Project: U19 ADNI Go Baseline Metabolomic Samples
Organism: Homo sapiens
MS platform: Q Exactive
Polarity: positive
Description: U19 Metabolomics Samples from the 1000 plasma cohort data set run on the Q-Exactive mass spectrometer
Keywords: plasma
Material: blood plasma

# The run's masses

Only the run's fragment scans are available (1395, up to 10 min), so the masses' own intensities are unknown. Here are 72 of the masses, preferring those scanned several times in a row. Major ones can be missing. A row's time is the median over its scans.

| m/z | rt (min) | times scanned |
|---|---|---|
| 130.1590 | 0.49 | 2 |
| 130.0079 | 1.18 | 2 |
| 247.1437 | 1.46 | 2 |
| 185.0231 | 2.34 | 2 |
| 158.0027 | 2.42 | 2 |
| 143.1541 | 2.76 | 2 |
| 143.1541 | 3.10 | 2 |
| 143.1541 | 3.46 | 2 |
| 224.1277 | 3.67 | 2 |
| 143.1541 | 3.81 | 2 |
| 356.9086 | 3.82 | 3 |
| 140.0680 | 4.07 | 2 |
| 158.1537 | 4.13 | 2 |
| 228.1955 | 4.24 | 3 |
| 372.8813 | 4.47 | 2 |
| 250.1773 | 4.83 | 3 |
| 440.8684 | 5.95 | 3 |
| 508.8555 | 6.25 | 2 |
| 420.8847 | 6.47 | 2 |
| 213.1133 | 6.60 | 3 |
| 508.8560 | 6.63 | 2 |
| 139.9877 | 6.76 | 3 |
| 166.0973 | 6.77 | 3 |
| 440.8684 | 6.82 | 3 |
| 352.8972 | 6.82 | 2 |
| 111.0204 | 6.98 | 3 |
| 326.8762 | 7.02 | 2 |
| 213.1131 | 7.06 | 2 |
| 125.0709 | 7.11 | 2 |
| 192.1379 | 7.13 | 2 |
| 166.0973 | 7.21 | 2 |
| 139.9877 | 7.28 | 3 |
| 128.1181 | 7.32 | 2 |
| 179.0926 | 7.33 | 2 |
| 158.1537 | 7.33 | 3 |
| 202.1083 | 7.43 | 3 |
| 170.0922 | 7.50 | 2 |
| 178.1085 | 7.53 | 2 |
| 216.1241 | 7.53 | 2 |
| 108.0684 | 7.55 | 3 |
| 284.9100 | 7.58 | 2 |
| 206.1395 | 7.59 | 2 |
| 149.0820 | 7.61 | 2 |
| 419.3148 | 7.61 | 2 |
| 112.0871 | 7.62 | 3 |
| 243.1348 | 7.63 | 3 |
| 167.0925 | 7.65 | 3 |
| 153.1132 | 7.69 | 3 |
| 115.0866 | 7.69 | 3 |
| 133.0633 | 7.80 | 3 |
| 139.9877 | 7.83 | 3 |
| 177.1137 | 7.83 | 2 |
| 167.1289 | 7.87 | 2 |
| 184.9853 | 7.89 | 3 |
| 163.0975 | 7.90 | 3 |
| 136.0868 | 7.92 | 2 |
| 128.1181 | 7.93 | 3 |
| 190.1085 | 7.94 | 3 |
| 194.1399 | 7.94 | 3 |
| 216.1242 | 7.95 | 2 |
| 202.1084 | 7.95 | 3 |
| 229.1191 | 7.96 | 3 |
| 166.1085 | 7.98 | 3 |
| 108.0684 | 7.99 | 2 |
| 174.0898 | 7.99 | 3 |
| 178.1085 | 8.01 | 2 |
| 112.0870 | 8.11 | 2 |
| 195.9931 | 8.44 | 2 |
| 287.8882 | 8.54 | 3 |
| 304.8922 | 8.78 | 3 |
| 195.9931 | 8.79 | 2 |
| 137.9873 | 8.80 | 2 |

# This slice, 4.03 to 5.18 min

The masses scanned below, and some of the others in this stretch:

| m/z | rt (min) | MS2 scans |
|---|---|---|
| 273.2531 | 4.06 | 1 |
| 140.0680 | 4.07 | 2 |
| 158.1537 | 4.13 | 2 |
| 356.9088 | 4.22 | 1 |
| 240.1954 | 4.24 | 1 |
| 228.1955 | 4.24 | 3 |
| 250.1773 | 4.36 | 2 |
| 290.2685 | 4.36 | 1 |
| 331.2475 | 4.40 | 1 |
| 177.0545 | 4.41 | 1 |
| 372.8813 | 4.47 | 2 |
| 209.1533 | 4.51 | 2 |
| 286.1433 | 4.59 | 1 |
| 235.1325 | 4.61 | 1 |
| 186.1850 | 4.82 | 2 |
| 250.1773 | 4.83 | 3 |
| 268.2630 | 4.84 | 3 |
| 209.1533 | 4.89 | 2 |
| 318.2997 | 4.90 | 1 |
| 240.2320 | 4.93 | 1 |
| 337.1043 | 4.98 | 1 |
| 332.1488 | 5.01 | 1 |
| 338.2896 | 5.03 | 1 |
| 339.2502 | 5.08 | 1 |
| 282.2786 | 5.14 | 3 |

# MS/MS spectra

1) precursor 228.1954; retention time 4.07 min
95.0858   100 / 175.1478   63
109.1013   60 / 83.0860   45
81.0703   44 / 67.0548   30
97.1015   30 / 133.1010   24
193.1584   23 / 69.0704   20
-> Composition C13H26NO2+; not identified further. (p = 1.00).
Peak assignments: 193.1584 = C13H21O+ loss of H2O + NH3; 175.1478 = C13H19+ loss of 2 H2O + NH3; 133.1010 = C10H13+; 109.1013 = C8H13+ loss of C5H13NO2; 97.1015 = C7H13+ loss of C6H13NO2; 95.0858 = C7H11+ loss of C6H15NO2; 83.0860 = C6H11+ loss of C7H15NO2; 81.0703 = C6H9+ loss of C7H17NO2; 69.0704 = C5H9+ loss of C8H17NO2; 67.0548 = C5H7+ loss of C8H19NO2

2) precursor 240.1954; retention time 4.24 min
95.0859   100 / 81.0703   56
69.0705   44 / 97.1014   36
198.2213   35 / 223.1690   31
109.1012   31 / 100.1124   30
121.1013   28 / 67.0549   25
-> Composition C14H26NO2+; not identified further. (p = 0.99).
Peak assignments: 223.1690 = C14H23O2+ loss of NH3; 121.1013 = C9H13+ loss of C5H13NO2; 109.1012 = C8H13+ loss of C6H13NO2; 97.1014 = C7H13+ loss of C7H13NO2; 95.0859 = C7H11+ loss of C7H15NO2; 81.0703 = C6H9+ loss of C8H17NO2; 69.0705 = C5H9+ loss of C9H17NO2; 67.0549 = C5H7+ loss of C9H19NO2

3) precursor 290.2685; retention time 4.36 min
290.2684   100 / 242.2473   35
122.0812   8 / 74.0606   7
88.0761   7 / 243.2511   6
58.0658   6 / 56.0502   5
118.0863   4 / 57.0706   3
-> C16H36NO3+; most likely C16H35NO3 as [M+H]+. No structure assigned. (p = 0.90). Class: Organonitrogen compounds.
Peak assignments: 290.2684 = C16H36NO3+ precursor; 242.2473 = C15H32NO+ loss of CH4O2; 122.0812 = C4H12NO3+ loss of C12H24; 118.0863 = C5H12NO2+ loss of C11H24O; 88.0761 = C4H10NO+; 74.0606 = C3H8NO+; 58.0658 = C3H8N+; 57.0706 = C4H9+; 56.0502 = C3H6N+
Structure candidates for C16H35NO3 [M+H]+, most likely first: N,N-bis(2-hydroxyethyl)dodecan-1-amine oxide, CCCCCCCCCCCC[N+]([O-])(CCO)CCO: 0.49; none of these: 0.51

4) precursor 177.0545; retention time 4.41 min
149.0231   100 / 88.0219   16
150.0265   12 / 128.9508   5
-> Composition C10H9O3+; not identified further. May be an in-source fragment. (p = 0.96).
Peak assignments: 149.0231 = C8H5O3+ loss of C2H4

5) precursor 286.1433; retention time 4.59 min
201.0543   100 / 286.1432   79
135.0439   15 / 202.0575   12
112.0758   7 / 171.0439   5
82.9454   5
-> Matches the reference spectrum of Piperine. Formula C17H19NO3, ion [M+H]+, structure O=C(C=CC=Cc1ccc2c(c1)OCO2)N1CCCCC1.
Peak assignments: 286.1432 = C17H20NO3+ precursor; 201.0543 = C12H9O3+ (piece *C(=O)C=CC=Cc1ccc2c(c1)OCO2); 171.0439 = C11H7O2+ loss of C6H13NO; 135.0439 = C8H7O2+ loss of C9H13NO; 112.0758 = C6H10NO+ (piece *C(=O)N1CCCCC1)

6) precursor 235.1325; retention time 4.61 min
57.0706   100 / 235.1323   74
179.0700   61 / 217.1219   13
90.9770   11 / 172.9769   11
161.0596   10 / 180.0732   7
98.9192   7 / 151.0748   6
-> C14H19O3+; most likely C14H18O3 as [M+H]+. No structure assigned. (p = 0.95).
Peak assignments: 235.1323 = C14H19O3+ precursor; 217.1219 = C14H17O2+ loss of H2O; 179.0700 = C10H11O3+ loss of C4H8; 161.0596 = C10H9O2+ loss of C4H10O; 151.0748 = C9H11O2+ loss of C5H8O; 57.0706 = C4H9+ loss of C10H10O3
Structure candidates for C14H18O3 [M+H]+, most likely first: 7-tert-butyl-5,8-dihydroxy-3,4-dihydro-2H-naphthalen-1-one, CC(C)(C)c1cc(O)c2c(c1O)C(=O)CCC2: 0.09; 1-(3-acetyl-5-tert-butyl-2-hydroxyphenyl)ethanone, CC(=O)c1cc(C(C)(C)C)cc(C(C)=O)c1O: 0.04; CC(C)(C)c1cc(C(=O)O)c(O)c2c1CCC2: 0.04; none of these: 0.83

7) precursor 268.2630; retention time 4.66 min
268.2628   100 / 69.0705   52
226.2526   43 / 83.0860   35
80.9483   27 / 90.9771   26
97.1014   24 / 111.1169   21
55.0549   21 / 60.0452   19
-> Composition C17H34NO+; not identified further. (p = 0.99).
Peak assignments: 268.2628 = C17H34NO+ precursor; 226.2526 = C15H32N+ loss of C2H2O; 111.1169 = C8H15+ loss of C9H19NO; 97.1014 = C7H13+ loss of C10H21NO; 83.0860 = C6H11+ loss of C11H23NO; 69.0705 = C5H9+ loss of C12H25NO; 60.0452 = C2H6NO+; 55.0549 = C4H7+

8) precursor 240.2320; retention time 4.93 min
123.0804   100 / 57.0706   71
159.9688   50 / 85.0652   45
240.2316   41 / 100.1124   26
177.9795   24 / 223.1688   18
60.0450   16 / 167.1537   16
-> Composition C15H30NO+; not identified further. (p = 0.93).
Peak assignments: 240.2316 = C15H30NO+ precursor; 123.0804 = C8H11O+; 100.1124 = C6H14N+ loss of C9H16O; 85.0652 = C5H9O+ loss of C10H21N; 60.0450 = C2H6NO+ loss of C13H24; 57.0706 = C4H9+ loss of C11H21NO

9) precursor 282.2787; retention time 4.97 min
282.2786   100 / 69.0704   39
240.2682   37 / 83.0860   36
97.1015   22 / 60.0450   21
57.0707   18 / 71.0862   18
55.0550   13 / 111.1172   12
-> Composition C18H36NO+; not identified further. (p = 1.00).
Peak assignments: 282.2786 = C18H36NO+ precursor; 240.2682 = C16H34N+ loss of C2H2O; 111.1172 = C8H15+ loss of C10H21NO; 97.1015 = C7H13+ loss of C11H23NO; 83.0860 = C6H11+ loss of C12H25NO; 71.0862 = C5H11+; 69.0704 = C5H9+; 60.0450 = C2H6NO+; 57.0707 = C4H9+; 55.0550 = C4H7+
Structure candidates, most likely first: N-[(E)-hexadec-2-enyl]acetamide, CCCCCCCCCCCCCC=CCNC(C)=O as [M+H]+: 0.44; N-[(2S,3R)-3-hydroxyhexadecan-2-yl]acetamide, CCCCCCCCCCCCCC(O)C(C)NC(C)=O as [M+H-H2O]+: 0.08; none of these: 0.48

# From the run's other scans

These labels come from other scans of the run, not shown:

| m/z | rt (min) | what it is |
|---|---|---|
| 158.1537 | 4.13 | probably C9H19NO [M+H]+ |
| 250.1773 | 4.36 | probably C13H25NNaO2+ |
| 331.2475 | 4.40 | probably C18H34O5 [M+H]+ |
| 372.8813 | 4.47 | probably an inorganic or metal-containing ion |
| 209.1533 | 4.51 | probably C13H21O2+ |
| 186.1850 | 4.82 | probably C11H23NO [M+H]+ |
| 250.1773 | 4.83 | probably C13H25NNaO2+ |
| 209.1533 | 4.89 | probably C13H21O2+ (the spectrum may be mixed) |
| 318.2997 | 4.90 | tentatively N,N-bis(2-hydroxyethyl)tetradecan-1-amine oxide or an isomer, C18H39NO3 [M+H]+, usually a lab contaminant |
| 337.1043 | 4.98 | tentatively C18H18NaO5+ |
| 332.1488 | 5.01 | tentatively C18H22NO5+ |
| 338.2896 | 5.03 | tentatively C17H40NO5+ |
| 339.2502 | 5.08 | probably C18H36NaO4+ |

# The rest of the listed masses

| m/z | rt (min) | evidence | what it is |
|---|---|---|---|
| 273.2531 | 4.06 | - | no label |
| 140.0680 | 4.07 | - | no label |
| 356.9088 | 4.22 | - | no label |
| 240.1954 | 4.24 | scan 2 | C14H26NO2+ |
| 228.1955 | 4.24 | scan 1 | C13H26NO2+ |
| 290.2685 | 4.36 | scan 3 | probably C16H35NO3 [M+H]+ |
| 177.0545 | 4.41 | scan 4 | probably C10H9O3+ |
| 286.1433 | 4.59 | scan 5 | putatively Piperine, C17H19NO3 [M+H]+ |
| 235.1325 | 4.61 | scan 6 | probably C14H18O3 [M+H]+ |
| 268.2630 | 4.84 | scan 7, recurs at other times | C17H34NO+ (perhaps background, or a peak's tail) |
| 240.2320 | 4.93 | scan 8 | C15H30NO+ |
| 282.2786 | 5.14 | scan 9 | C18H36NO+ |